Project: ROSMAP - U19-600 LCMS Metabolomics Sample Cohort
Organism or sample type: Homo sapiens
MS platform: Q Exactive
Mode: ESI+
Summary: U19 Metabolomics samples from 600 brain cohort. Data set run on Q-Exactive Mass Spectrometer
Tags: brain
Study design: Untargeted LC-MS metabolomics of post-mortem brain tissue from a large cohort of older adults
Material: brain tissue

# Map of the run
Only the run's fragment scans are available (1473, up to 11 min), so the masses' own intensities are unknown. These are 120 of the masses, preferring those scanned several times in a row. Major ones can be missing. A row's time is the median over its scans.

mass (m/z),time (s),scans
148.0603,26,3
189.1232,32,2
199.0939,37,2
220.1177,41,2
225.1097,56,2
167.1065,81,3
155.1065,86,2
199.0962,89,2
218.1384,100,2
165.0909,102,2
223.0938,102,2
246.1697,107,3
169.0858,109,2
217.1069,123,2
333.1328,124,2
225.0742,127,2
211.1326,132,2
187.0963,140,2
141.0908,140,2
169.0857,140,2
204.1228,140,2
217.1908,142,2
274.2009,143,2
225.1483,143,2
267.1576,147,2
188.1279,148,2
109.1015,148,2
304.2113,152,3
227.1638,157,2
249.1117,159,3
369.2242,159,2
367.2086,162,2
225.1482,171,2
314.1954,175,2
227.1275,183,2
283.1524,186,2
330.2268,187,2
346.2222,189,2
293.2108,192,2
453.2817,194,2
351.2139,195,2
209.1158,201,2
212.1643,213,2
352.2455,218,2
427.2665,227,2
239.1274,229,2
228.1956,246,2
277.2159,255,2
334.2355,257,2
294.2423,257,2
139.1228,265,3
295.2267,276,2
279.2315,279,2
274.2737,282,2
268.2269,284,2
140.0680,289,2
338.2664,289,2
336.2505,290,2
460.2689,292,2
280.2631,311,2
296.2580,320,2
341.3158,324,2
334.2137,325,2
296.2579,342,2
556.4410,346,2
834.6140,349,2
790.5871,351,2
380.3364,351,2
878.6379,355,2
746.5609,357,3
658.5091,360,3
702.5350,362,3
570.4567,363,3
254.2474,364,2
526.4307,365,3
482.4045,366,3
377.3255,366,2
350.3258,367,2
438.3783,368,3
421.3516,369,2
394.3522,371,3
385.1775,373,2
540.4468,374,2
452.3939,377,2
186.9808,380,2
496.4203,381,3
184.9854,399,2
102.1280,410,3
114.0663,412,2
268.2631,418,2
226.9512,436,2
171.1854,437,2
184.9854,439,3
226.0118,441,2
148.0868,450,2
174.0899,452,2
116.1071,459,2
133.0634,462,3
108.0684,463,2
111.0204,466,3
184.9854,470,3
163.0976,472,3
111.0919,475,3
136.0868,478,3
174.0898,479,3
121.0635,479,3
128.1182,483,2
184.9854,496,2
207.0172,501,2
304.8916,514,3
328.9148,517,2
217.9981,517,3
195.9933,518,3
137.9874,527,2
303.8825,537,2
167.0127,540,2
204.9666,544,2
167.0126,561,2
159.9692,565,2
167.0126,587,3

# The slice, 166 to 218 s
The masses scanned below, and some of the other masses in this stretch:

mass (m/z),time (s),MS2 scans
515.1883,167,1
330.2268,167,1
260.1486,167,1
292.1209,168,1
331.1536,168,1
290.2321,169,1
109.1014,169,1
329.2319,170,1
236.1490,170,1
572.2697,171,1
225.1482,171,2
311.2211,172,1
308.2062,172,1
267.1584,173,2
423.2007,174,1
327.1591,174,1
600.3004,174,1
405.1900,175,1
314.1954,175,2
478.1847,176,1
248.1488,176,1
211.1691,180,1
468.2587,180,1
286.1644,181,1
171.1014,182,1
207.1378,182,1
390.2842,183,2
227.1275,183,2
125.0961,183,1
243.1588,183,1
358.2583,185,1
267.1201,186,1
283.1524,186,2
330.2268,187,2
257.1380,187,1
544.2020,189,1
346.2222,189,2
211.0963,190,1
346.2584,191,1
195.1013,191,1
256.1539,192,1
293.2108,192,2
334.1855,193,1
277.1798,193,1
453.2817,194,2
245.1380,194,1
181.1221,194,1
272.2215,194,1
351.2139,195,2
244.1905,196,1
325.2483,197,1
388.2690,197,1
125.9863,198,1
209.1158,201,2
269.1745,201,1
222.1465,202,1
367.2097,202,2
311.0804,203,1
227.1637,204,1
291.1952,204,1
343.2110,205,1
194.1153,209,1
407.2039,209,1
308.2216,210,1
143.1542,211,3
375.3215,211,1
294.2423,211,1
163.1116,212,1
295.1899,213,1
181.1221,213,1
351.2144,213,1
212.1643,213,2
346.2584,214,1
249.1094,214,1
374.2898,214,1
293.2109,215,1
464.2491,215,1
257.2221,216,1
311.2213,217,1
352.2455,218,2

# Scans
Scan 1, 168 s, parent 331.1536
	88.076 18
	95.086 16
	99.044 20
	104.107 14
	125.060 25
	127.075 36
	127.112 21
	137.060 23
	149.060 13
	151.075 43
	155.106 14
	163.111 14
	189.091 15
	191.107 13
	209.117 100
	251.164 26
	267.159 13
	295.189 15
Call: Ion C19H23O5+, likely [M+H]+ of C19H22O5; structure open.
Structure candidates for C19H22O5 [M+H]+, most likely first: Tetrahydrosappanone A Trimethyl Ether, COc1ccc2c(c1)OCC(Cc1ccc(OC)c(OC)c1)C2O 16% | not listed 84%
Fragment ions: m/z 95.086 C7H11+ | m/z 99.044 C5H7O2+ | m/z 125.060 C7H9O2+ | m/z 127.075 C7H11O2+ | m/z 127.112 C8H15O+ | m/z 137.060 C8H9O2+ (loss of C11H14O3) | m/z 149.060 C9H9O2+ (loss of C10H14O3) | m/z 151.075 C9H11O2+ (loss of C10H12O3) | m/z 155.106 C9H15O2+ (loss of C10H8O3) | m/z 163.111 C11H15O+ (loss of C8H8O4) | m/z 189.091 C12H13O2+ (loss of C7H10O3) | m/z 191.107 C12H15O2+ (loss of C7H8O3) | m/z 209.117 C12H17O3+ (loss of C7H6O2)

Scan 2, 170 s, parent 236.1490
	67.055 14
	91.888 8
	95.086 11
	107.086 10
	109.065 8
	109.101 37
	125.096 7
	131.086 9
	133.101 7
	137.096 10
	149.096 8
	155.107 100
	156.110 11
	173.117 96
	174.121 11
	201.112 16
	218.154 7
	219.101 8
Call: Ion C10H22NO5+, likely [M+NH4]+ of C10H18O5; structure open.
Structure candidates for C10H18O5 [M+NH4]+, most likely first: 2-Hydroxydecanedioic acid, O=C(O)CCCCCCCC(O)C(=O)O 32% | not listed 68%
Fragment ions: m/z 67.055 C5H7+ | m/z 95.086 C7H11+ | m/z 107.086 C8H11+ | m/z 109.065 C7H9O+ | m/z 109.101 C8H13+ | m/z 125.096 C8H13O+ | m/z 137.096 C9H13O+ | m/z 155.107 C9H15O2+ | m/z 173.117 C9H17O3+ (loss of CH5NO2) | m/z 201.112 C10H17O4+ (loss of H2O + NH3)

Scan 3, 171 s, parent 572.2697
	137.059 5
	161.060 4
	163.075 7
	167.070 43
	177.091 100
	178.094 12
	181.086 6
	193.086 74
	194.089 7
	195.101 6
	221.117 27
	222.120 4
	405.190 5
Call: Ion C27H42NO12+, likely [M+NH4]+ of C27H38O12; structure open.
Fragment ions: m/z 137.059 C8H9O2+ | m/z 161.060 C10H9O2+ | m/z 163.075 C10H11O2+ | m/z 167.070 C9H11O3+ | m/z 177.091 C11H13O2+ | m/z 181.086 C10H13O3+ | m/z 193.086 C11H13O3+ | m/z 195.101 C11H15O3+ | m/z 221.117 C13H17O3+ | m/z 405.190 C22H29O7+ (loss of C5H13NO5)

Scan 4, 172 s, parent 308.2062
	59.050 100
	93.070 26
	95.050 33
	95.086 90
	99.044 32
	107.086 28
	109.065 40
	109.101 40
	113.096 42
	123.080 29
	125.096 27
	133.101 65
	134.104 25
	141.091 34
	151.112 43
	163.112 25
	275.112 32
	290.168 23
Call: Ion C14H30NO6+, likely [M+NH4]+ of C14H26O6; structure open.
Fragment ions: m/z 59.050 C3H7O+ | m/z 93.070 C7H9+ | m/z 95.050 C6H7O+ | m/z 95.086 C7H11+ | m/z 99.044 C5H7O2+ | m/z 107.086 C8H11+ | m/z 109.065 C7H9O+ | m/z 109.101 C8H13+ | m/z 113.096 C7H13O+ (loss of C7H17NO5) | m/z 123.080 C8H11O+ | m/z 125.096 C8H13O+ | m/z 133.101 C10H13+ | m/z 141.091 C8H13O2+ | m/z 151.112 C10H15O+ | m/z 163.112 C11H15O+

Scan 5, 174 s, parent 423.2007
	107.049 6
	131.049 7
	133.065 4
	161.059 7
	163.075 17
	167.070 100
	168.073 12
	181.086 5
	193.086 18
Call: Tentatively 5,5'-Dimethoxysecoisolariciresinol, COc1cc(CC(CO)C(CO)Cc2cc(OC)c(O)c(OC)c2)cc(OC)c1O (C22H30O8, [M+H]+). Class: Dibenzylbutane lignans.
Structure candidates for C22H30O8 [M+H]+, most likely first: 5,5'-Dimethoxysecoisolariciresinol, COc1cc(CC(CO)C(CO)Cc2cc(OC)c(O)c(OC)c2)cc(OC)c1O 56% | COc1cc(CC(O)C(O)CC(O)CCc2cc(OC)c(O)c(OC)c2)ccc1O 4% | not listed 40%
Fragment ions: m/z 107.049 C7H7O+ | m/z 131.049 C9H7O+ | m/z 133.065 C9H9O+ | m/z 161.059 C10H9O2+ | m/z 163.075 C10H11O2+ | m/z 167.070 C9H11O3+ | m/z 181.086 C10H13O3+ | m/z 193.086 C11H13O3+

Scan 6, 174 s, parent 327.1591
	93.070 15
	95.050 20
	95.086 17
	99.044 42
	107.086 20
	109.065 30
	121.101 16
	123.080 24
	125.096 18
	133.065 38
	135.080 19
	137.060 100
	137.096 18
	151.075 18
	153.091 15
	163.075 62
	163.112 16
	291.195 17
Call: Composition C20H23O4+; not identified further.
Fragment ions: m/z 93.070 C7H9+ | m/z 95.050 C6H7O+ | m/z 95.086 C7H11+ | m/z 99.044 C5H7O2+ | m/z 107.086 C8H11+ | m/z 109.065 C7H9O+ | m/z 121.101 C9H13+ | m/z 123.080 C8H11O+ | m/z 125.096 C8H13O+ | m/z 133.065 C9H9O+ (loss of C11H14O3) | m/z 135.080 C9H11O+ (loss of C11H12O3) | m/z 137.060 C8H9O2+ (loss of C12H14O2) | m/z 137.096 C9H13O+ (loss of C11H10O3) | m/z 151.075 C9H11O2+ (loss of C11H12O2) | m/z 153.091 C9H13O2+ (loss of C11H10O2) | m/z 163.075 C10H11O2+ (loss of C10H12O2) | m/z 163.112 C11H15O+ (loss of C9H8O3)

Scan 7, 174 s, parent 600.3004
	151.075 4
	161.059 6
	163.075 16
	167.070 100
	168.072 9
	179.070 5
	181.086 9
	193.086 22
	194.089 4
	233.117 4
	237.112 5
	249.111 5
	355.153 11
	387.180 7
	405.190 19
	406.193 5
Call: Ion C29H46NO12+, likely [M+NH4]+ of C29H42O12; structure open.
Fragment ions: m/z 151.075 C9H11O2+ | m/z 161.059 C10H9O2+ | m/z 163.075 C10H11O2+ | m/z 167.070 C9H11O3+ | m/z 179.070 C10H11O3+ | m/z 181.086 C10H13O3+ | m/z 193.086 C11H13O3+ | m/z 233.117 C14H17O3+ | m/z 237.112 C13H17O4+ | m/z 249.111 C14H17O4+ | m/z 405.190 C22H29O7+ (loss of C7H17NO5)

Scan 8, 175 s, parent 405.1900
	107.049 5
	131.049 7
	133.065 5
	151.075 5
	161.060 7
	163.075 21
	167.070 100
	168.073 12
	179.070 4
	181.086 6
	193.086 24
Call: Appears at about the same time as scan 5, and the two masses fit one molecule, C22H30O8, as [M+H]+ there and [M+H-H2O]+ here. The ion is then C22H29O7+.
Fragment ions: m/z 107.049 C7H7O+ | m/z 131.049 C9H7O+ | m/z 133.065 C9H9O+ | m/z 151.075 C9H11O2+ | m/z 161.060 C10H9O2+ | m/z 163.075 C10H11O2+ | m/z 167.070 C9H11O3+ | m/z 179.070 C10H11O3+ | m/z 181.086 C10H13O3+ | m/z 193.086 C11H13O3+

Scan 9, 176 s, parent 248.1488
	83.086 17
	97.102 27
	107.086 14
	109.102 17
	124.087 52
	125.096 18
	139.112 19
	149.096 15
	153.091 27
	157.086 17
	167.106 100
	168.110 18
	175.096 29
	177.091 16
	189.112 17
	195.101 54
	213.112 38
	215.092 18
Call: Ion C11H22NO5+, likely [M+NH4]+ of C11H18O5; structure open.
Structure candidates for C11H18O5 [M+NH4]+, most likely first: 4-oxoundecanedioic acid, O=C(O)CCCCCCC(=O)CCC(=O)O (in silico) 7% | 5-oxoundecanedioic acid, O=C(O)CCCCCC(=O)CCCC(=O)O 4% | not listed 89%
Fragment ions: m/z 83.086 C6H11+ (loss of C5H11NO5) | m/z 97.102 C7H13+ (loss of C4H9NO5) | m/z 107.086 C8H11+ | m/z 109.102 C8H13+ (loss of C3H9NO5) | m/z 125.096 C8H13O+ (loss of C3H9NO4) | m/z 139.112 C9H15O+ (loss of C2H7NO4) | m/z 149.096 C10H13O+ | m/z 153.091 C9H13O2+ | m/z 157.086 C8H13O3+ (loss of C3H9NO2) | m/z 167.106 C10H15O2+ | m/z 175.096 C8H15O4+ (loss of C3H7NO) | m/z 177.091 C11H13O2+ | m/z 189.112 C9H17O4+ (loss of C2H5NO) | m/z 195.101 C11H15O3+ (loss of 2 H2O + NH3) | m/z 213.112 C11H17O4+ (loss of H2O + NH3)

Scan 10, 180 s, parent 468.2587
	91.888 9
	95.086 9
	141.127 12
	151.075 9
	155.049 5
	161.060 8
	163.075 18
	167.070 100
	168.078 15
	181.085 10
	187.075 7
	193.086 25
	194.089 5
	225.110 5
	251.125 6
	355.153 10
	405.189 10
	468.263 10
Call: Ion C24H38NO8+, likely [M+NH4]+ of C24H34O8; structure open.
Structure candidates for C24H34O8 [M+NH4]+, most likely first: COCC(Cc1cc(OC)c(O)c(OC)c1)C(COC)Cc1cc(OC)c(O)c(OC)c1 (in silico) 16% | not listed 84%
Fragment ions: m/z 95.086 C7H11+ | m/z 141.127 C9H17O+ | m/z 151.075 C9H11O2+ | m/z 155.049 C11H7O+ | m/z 161.060 C10H9O2+ | m/z 163.075 C10H11O2+ | m/z 167.070 C9H11O3+ | m/z 168.078 C9H12O3+• | m/z 181.085 C10H13O3+ | m/z 187.075 C12H11O2+ | m/z 193.086 C11H13O3+ | m/z 468.263 C24H38NO8+ (precursor)

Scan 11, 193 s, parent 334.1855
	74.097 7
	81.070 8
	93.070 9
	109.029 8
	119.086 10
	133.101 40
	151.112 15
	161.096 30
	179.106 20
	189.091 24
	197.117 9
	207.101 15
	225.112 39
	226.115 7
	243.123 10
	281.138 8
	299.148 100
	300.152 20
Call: A weak lead: MG 12:3;O3, C15H24O7, [M+NH4]+.
Fragment ions: m/z 81.070 C6H9+ | m/z 93.070 C7H9+ | m/z 109.029 C6H5O2+ | m/z 119.086 C9H11+ | m/z 133.101 C10H13+ | m/z 151.112 C10H15O+ (loss of C5H13NO6) | m/z 161.096 C11H13O+ | m/z 179.106 C11H15O2+ | m/z 189.091 C12H13O2+ | m/z 197.117 C11H17O3+ (loss of C4H11NO4) | m/z 207.101 C12H15O3+ | m/z 225.112 C12H17O4+ | m/z 243.123 C12H19O5+ (loss of C3H9NO2) | m/z 281.138 C15H21O5+ (loss of 2 H2O + NH3) | m/z 299.148 C15H23O6+ (loss of H2O + NH3)

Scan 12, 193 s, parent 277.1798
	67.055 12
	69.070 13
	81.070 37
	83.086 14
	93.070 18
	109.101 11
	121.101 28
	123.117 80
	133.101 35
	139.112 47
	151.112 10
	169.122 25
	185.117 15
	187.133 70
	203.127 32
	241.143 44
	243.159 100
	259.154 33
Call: Ion formula probably C17H25O3+. This ion alone may not settle the call.
Fragment ions: m/z 67.055 C5H7+ | m/z 69.070 C5H9+ | m/z 81.070 C6H9+ (loss of C11H16O3) | m/z 83.086 C6H11+ (loss of C11H14O3) | m/z 93.070 C7H9+ (loss of C10H16O3) | m/z 109.101 C8H13+ (loss of C9H12O3) | m/z 121.101 C9H13+ (loss of C8H12O3) | m/z 123.117 C9H15+ (loss of C8H10O3) | m/z 133.101 C10H13+ (loss of C7H12O3) | m/z 139.112 C9H15O+ (loss of C8H10O2) | m/z 151.112 C10H15O+ (loss of C7H10O2) | m/z 169.122 C10H17O2+ (loss of C7H8O) | m/z 185.117 C10H17O3+ (loss of C7H8) | m/z 187.133 C10H19O3+ (loss of C7H6)

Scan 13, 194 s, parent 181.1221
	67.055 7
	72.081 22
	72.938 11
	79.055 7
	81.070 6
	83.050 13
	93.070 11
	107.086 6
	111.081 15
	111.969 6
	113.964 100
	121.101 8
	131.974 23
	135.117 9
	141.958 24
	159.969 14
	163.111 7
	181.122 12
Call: Composition C11H17O2+; not identified further. Possibly formed in the source. Some main peaks are unassigned, so the spectrum may be mixed.

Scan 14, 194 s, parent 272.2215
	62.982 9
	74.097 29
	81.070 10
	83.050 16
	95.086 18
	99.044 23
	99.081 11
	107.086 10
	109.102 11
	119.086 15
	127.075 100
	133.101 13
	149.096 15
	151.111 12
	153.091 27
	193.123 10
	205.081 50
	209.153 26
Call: Ion formula probably C15H30NO3+.
Fragment ions: m/z 81.070 C6H9+ (loss of C9H21NO3) | m/z 83.050 C5H7O+ (loss of C10H23NO2) | m/z 95.086 C7H11+ (loss of C8H19NO3) | m/z 99.044 C5H7O2+ (loss of C10H23NO) | m/z 99.081 C6H11O+ (loss of C9H19NO2) | m/z 107.086 C8H11+ | m/z 109.102 C8H13+ (loss of C7H17NO3) | m/z 119.086 C9H11+ | m/z 127.075 C7H11O2+ (loss of C8H19NO) | m/z 133.101 C10H13+ | m/z 149.096 C10H13O+ | m/z 209.153 C13H21O2+

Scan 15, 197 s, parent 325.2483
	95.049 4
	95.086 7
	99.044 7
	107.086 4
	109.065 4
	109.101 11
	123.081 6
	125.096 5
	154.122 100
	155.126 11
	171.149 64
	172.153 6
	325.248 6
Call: Ion C18H33N2O3+, likely [M+H]+ of C18H32N2O3; structure open.
Fragment ions: m/z 95.049 C6H7O+ | m/z 95.086 C7H11+ | m/z 99.044 C5H7O2+ | m/z 107.086 C8H11+ | m/z 109.065 C7H9O+ | m/z 109.101 C8H13+ | m/z 123.081 C8H11O+ | m/z 125.096 C8H13O+ | m/z 154.122 C9H16NO+ (loss of C9H17NO2) | m/z 171.149 C9H19N2O+ (loss of C9H14O2) | m/z 325.248 C18H33N2O3+ (precursor)

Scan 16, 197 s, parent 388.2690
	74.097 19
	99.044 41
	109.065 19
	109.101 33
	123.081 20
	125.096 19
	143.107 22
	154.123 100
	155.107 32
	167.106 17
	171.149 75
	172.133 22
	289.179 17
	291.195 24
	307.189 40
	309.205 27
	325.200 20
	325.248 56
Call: Ion formula probably C20H38NO6+. A better scan would help confirm this.
Fragment ions: m/z 74.097 C4H12N+ | m/z 99.044 C5H7O2+ | m/z 109.065 C7H9O+ | m/z 109.101 C8H13+ | m/z 123.081 C8H11O+ | m/z 125.096 C8H13O+ | m/z 143.107 C8H15O2+ | m/z 154.123 C9H16NO+ | m/z 155.107 C9H15O2+ | m/z 167.106 C10H15O2+ | m/z 172.133 C9H18NO2+ | m/z 289.179 C18H25O3+ | m/z 291.195 C18H27O3+ | m/z 325.200 C18H29O5+

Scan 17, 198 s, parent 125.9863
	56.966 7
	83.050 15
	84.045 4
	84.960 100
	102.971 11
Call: Likely calcium adduct ion: CaC3H4NO2+.

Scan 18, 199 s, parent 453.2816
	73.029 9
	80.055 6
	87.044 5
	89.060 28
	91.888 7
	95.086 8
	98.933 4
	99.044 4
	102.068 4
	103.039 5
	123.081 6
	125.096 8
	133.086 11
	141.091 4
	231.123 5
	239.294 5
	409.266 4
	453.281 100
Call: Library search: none. Formula candidates: C23H42NaO7+ 0.20. Small ions: 141.091 C8H13O2+, 133.086 C6H13O3+, 125.096 C8H13O+, 123.081 C8H11O+, 103.039 C4H7O3+, 99.044 C5H7O2+, 95.086 C7H11+, 89.060 C4H9O2+, 87.044 C4H7O2+, 73.029 C3H5O2+.

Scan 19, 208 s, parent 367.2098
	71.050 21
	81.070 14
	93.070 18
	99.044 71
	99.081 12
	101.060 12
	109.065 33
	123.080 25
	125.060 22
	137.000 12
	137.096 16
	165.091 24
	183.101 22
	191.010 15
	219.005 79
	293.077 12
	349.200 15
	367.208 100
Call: Ion formula probably C18H32NaO6+.
Fragment ions: m/z 71.050 C4H7O+ | m/z 81.070 C6H9+ | m/z 93.070 C7H9+ | m/z 99.044 C5H7O2+ | m/z 99.081 C6H11O+ | m/z 101.060 C5H9O2+ | m/z 109.065 C7H9O+ | m/z 123.080 C8H11O+ | m/z 125.060 C7H9O2+ | m/z 137.096 C9H13O+ | m/z 165.091 C10H13O2+ | m/z 183.101 C10H15O3+ (loss of C8H17NaO3) | m/z 349.200 C18H30NaO5+ (loss of H2O) | m/z 367.208 C18H32NaO6+ (precursor)

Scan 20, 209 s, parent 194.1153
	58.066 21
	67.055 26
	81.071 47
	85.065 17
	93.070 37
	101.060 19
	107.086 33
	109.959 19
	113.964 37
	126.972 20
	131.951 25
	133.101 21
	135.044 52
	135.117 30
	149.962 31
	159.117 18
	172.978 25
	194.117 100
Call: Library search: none. No confident formula. Small ions: 101.060 C5H9O2+.

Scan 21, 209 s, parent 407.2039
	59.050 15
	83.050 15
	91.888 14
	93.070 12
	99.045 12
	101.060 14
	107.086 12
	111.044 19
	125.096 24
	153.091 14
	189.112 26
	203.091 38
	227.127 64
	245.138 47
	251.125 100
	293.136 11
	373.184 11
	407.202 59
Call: Ion C20H32NaO7+, likely [M+Na]+ of C20H32O7; structure open. A better scan would help confirm this.
Fragment ions: m/z 59.050 C3H7O+ | m/z 83.050 C5H7O+ | m/z 93.070 C7H9+ | m/z 99.045 C5H7O2+ | m/z 101.060 C5H9O2+ | m/z 107.086 C8H11+ | m/z 111.044 C6H7O2+ | m/z 125.096 C8H13O+ | m/z 153.091 C9H13O2+ | m/z 189.112 C9H17O4+ | m/z 203.091 C9H15O5+ | m/z 227.127 C12H19O4+ (loss of C8H13NaO3) | m/z 245.138 C12H21O5+ (loss of C8H11NaO2) | m/z 251.125 C12H20NaO4+ (loss of C8H12O3) | m/z 293.136 C14H22NaO5+ (loss of C6H10O2) | m/z 407.202 C20H32NaO7+ (precursor)

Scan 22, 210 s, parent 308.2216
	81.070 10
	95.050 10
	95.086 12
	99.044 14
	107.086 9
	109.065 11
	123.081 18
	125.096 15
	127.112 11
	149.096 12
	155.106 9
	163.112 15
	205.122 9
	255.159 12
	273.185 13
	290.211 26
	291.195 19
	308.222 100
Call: Composition C18H30NO3+; not identified further.
Fragment ions: m/z 81.070 C6H9+ | m/z 95.050 C6H7O+ | m/z 95.086 C7H11+ | m/z 99.044 C5H7O2+ | m/z 107.086 C8H11+ | m/z 109.065 C7H9O+ (loss of C11H21NO2) | m/z 123.081 C8H11O+ (loss of C10H19NO2) | m/z 125.096 C8H13O+ (loss of C10H17NO2) | m/z 127.112 C8H15O+ (loss of C10H15NO2) | m/z 149.096 C10H13O+ (loss of C8H17NO2) | m/z 155.106 C9H15O2+ (loss of C9H15NO) | m/z 163.112 C11H15O+ (loss of C7H15NO2) | m/z 205.122 C13H17O2+ (loss of C5H13NO) | m/z 273.185 C18H25O2+ (loss of H2O + NH3) | m/z 291.195 C18H27O3+ (loss of NH3) | m/z 308.222 C18H30NO3+ (precursor)

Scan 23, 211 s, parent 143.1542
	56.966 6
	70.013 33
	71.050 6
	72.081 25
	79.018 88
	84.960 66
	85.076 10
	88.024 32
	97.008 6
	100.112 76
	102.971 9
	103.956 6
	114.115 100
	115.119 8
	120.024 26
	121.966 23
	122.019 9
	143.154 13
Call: Ion C8H19N2+, likely [M+H]+ of C8H18N2; structure open. Some main peaks are unassigned, so the spectrum may be mixed.

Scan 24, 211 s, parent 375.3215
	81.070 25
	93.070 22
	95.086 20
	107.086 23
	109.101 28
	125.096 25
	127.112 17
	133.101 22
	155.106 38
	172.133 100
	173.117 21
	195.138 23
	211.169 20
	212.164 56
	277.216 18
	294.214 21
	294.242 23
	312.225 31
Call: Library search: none. Formula candidates: C20H43N2O4+ 0.31. Small ions: 173.117 C9H17O3+, 172.133 C9H18NO2+, 155.106 C9H15O2+, 133.101 C10H13+, 127.112 C8H15O+, 125.096 C8H13O+, 109.101 C8H13+, 107.086 C8H11+, 95.086 C7H11+, 93.070 C7H9+, 81.070 C6H9+.

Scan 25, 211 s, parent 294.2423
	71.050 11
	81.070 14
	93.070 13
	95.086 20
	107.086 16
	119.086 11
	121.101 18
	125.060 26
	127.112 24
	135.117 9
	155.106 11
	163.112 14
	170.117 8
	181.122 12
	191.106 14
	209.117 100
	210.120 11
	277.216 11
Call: Ion C18H32NO2+, likely [M+NH4]+ of C18H28O2; structure open.
Fragment ions: m/z 71.050 C4H7O+ | m/z 81.070 C6H9+ | m/z 93.070 C7H9+ | m/z 95.086 C7H11+ (loss of C11H21NO2) | m/z 107.086 C8H11+ (loss of C10H21NO2) | m/z 119.086 C9H11+ (loss of C9H21NO2) | m/z 121.101 C9H13+ (loss of C9H19NO2) | m/z 125.060 C7H9O2+ (loss of C11H23N) | m/z 127.112 C8H15O+ (loss of C10H17NO) | m/z 135.117 C10H15+ (loss of C8H17NO2) | m/z 155.106 C9H15O2+ (loss of C9H17N) | m/z 163.112 C11H15O+ (loss of C7H17NO) | m/z 170.117 C9H16NO2+ (loss of C9H16) | m/z 181.122 C11H17O2+ (loss of C7H15N) | m/z 277.216 C18H29O2+ (loss of NH3)

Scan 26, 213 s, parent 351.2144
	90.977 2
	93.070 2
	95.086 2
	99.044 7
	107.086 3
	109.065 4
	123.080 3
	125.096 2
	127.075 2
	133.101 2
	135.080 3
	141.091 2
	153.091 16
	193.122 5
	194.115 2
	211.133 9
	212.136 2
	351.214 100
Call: Ion formula probably C18H32NaO5+.
Fragment ions: m/z 93.070 C7H9+ | m/z 95.086 C7H11+ | m/z 99.044 C5H7O2+ | m/z 107.086 C8H11+ | m/z 109.065 C7H9O+ | m/z 123.080 C8H11O+ | m/z 125.096 C8H13O+ | m/z 127.075 C7H11O2+ | m/z 133.101 C10H13+ | m/z 135.080 C9H11O+ | m/z 141.091 C8H13O2+ | m/z 153.091 C9H13O2+ (loss of C9H19NaO3) | m/z 193.122 C12H17O2+ | m/z 211.133 C12H19O3+ (loss of C6H13NaO2) | m/z 351.214 C18H32NaO5+ (precursor)

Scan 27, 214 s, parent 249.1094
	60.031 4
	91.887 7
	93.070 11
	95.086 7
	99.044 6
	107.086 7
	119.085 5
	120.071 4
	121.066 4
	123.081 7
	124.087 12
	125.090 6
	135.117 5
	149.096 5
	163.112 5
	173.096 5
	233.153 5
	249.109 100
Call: Ion C12H18NaO4+, likely [M+Na]+ of C12H18O4; structure open. This ion alone may not settle the call.
Fragment ions: m/z 93.070 C7H9+ (loss of C5H9NaO4) | m/z 95.086 C7H11+ (loss of C5H7NaO4) | m/z 99.044 C5H7O2+ (loss of C7H11NaO2) | m/z 107.086 C8H11+ (loss of C4H7NaO4) | m/z 119.085 C9H11+ (loss of C3H7NaO4) | m/z 123.081 C8H11O+ (loss of C4H7NaO3) | m/z 135.117 C10H15+ (loss of C2H3NaO4) | m/z 149.096 C10H13O+ (loss of C2H5NaO3) | m/z 163.112 C11H15O+ (loss of CH3NaO3) | m/z 173.096 C12H13O+ | m/z 249.109 C12H18NaO4+ (precursor)

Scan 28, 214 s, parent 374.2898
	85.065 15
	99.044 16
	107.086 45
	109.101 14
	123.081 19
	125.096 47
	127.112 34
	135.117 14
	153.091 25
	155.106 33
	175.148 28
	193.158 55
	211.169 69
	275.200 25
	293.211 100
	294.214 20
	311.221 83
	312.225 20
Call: Ion C20H40NO5+, likely [M+NH4]+ of C20H36O5; structure open. A better scan would help confirm this.
Fragment ions: m/z 85.065 C5H9O+ | m/z 99.044 C5H7O2+ | m/z 107.086 C8H11+ | m/z 109.101 C8H13+ | m/z 123.081 C8H11O+ | m/z 125.096 C8H13O+ | m/z 127.112 C8H15O+ | m/z 135.117 C10H15+ | m/z 153.091 C9H13O2+ | m/z 155.106 C9H15O2+ | m/z 175.148 C13H19+ | m/z 193.158 C13H21O+ | m/z 211.169 C13H23O2+ (loss of C7H17NO3) | m/z 275.200 C18H27O2+ | m/z 293.211 C18H29O3+ | m/z 311.221 C18H31O4+

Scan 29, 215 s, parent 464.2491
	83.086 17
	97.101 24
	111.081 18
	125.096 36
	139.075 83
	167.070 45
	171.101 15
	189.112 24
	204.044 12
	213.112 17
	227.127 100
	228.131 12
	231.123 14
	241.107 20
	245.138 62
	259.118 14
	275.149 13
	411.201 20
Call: Ion formula probably C21H38NO10+.
Fragment ions: m/z 83.086 C6H11+ | m/z 97.101 C7H13+ | m/z 111.081 C7H11O+ | m/z 125.096 C8H13O+ | m/z 139.075 C8H11O2+ | m/z 167.070 C9H11O3+ | m/z 171.101 C9H15O3+ | m/z 189.112 C9H17O4+ | m/z 213.112 C11H17O4+ | m/z 227.127 C12H19O4+ | m/z 231.123 C11H19O5+ | m/z 241.107 C12H17O5+ | m/z 245.138 C12H21O5+ | m/z 259.118 C12H19O6+ | m/z 275.149 C13H23O6+ (loss of C8H15NO4) | m/z 411.201 C21H31O8+ (loss of 2 H2O + NH3)

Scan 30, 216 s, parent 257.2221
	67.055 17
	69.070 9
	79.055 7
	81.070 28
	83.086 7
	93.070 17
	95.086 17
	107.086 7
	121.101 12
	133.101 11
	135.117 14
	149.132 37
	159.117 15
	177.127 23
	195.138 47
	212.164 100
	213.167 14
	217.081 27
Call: Ion formula probably C14H29N2O2+. This ion alone may not settle the call.
Fragment ions: m/z 67.055 C5H7+ (loss of C9H22N2O2) | m/z 69.070 C5H9+ (loss of C9H20N2O2) | m/z 79.055 C6H7+ | m/z 81.070 C6H9+ (loss of C8H20N2O2) | m/z 83.086 C6H11+ (loss of C8H18N2O2) | m/z 93.070 C7H9+ | m/z 95.086 C7H11+ (loss of C7H18N2O2) | m/z 107.086 C8H11+ | m/z 121.101 C9H13+ | m/z 133.101 C10H13+ | m/z 135.117 C10H15+ | m/z 149.132 C11H17+ | m/z 212.164 C12H22NO2+ (loss of C2H7N)

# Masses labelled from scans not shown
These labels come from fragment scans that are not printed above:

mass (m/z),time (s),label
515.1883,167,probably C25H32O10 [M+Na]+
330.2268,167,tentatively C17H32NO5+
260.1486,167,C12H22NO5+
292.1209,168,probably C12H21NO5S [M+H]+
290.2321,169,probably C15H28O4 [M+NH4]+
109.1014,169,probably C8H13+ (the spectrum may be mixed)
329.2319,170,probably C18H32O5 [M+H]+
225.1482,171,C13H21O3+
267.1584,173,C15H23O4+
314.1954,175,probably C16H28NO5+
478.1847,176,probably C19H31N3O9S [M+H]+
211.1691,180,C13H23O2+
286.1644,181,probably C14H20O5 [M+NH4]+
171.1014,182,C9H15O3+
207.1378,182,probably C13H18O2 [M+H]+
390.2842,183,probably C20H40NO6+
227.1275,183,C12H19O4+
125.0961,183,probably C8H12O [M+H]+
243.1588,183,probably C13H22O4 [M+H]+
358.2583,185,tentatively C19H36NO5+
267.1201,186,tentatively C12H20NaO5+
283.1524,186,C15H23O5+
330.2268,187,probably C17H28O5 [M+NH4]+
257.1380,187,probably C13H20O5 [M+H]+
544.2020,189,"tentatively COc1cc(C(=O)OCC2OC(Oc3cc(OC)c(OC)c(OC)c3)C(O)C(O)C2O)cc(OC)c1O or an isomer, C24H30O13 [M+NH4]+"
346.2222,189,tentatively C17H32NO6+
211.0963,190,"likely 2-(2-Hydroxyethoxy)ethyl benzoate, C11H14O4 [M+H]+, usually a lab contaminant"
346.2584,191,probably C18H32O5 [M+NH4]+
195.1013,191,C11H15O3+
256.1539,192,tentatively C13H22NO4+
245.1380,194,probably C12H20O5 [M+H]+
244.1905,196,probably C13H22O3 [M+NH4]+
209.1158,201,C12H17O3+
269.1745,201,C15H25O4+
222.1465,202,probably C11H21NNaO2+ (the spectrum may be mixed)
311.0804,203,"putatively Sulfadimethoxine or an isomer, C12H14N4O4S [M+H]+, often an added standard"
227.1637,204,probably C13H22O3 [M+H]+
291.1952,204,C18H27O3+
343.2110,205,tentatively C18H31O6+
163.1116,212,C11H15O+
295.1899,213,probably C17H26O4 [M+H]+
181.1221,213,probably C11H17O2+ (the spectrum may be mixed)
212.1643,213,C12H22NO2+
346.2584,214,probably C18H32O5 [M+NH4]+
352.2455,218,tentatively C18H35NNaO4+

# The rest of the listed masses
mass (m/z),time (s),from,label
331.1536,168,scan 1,probably C19H22O5 [M+H]+
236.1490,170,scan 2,probably C10H18O5 [M+NH4]+
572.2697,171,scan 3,probably C27H38O12 [M+NH4]+
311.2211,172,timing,probably [M+H-H2O]+ of the molecule that gives 329.2319 (C18H32O5)
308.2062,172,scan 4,probably C14H26O6 [M+NH4]+
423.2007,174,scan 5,"tentatively 5,5'-Dimethoxysecoisolariciresinol, C22H30O8 [M+H]+"
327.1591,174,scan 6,C20H23O4+
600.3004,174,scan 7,probably C29H42O12 [M+NH4]+
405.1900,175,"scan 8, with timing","probably [M+H-H2O]+ of the molecule that gives 423.2007 (tentatively 5,5'-Dimethoxysecoisolariciresinol)"
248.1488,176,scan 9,probably C11H18O5 [M+NH4]+
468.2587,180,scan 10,probably C24H34O8 [M+NH4]+
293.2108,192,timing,probably [M+H-2H2O]+ of the molecule that gives 346.2584 (C18H32O5)
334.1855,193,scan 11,"tentatively MG 12:3;O3, C15H24O7 [M+NH4]+"
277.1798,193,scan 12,tentatively C17H25O3+
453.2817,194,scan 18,no label
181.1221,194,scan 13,probably C11H17O2+ (the spectrum may be mixed)
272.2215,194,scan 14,tentatively C15H30NO3+
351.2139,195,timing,probably [M+Na]+ of the molecule that gives 346.2584 (C18H32O5)
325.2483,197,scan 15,probably C18H32N2O3 [M+H]+
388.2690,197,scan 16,tentatively C20H38NO6+
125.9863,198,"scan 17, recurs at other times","probably a calcium adduct ion (perhaps background, or a peak's tail)"
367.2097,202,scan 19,tentatively C18H32NaO6+
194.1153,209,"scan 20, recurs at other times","no label (perhaps background, or a peak's tail)"
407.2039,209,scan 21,probably C20H32O7 [M+Na]+
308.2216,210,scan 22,C18H30NO3+
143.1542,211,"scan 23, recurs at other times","probably C8H18N2 [M+H]+ (the spectrum may be mixed) (perhaps background, or a peak's tail)"
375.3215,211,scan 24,no label
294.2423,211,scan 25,probably C18H28O2 [M+NH4]+
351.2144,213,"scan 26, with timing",probably [M+Na]+ of the molecule that gives 346.2584 (C18H32O5)
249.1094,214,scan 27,probably C12H18O4 [M+Na]+
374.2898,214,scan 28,probably C20H36O5 [M+NH4]+
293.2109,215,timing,probably [M+H-2H2O]+ of the molecule that gives 346.2584 (C18H32O5)
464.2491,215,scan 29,tentatively C21H38NO10+
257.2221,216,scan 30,tentatively C14H29N2O2+
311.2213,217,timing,probably [M+H-H2O]+ of the molecule that gives 346.2584 (C18H32O5)

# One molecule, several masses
- At 170 s, 2 masses probably come from one molecule, C18H32O5: 329.2319 [M+H]+ and 311.2211 [M+H-H2O]+.
- At 174 s, 2 masses probably come from one molecule, tentatively 5,5'-Dimethoxysecoisolariciresinol (C22H30O8): 423.2007 [M+H]+ and 405.1900 [M+H-H2O]+.
- At 191 s, 3 masses probably come from one molecule, C18H32O5: 346.2584 [M+NH4]+, 351.2139 [M+Na]+ and 293.2108 [M+H-2H2O]+.
- At 214 s, 4 masses probably come from one molecule, C18H32O5: 346.2584 [M+NH4]+, 351.2144 [M+Na]+, 311.2213 [M+H-H2O]+ and 293.2109 [M+H-2H2O]+.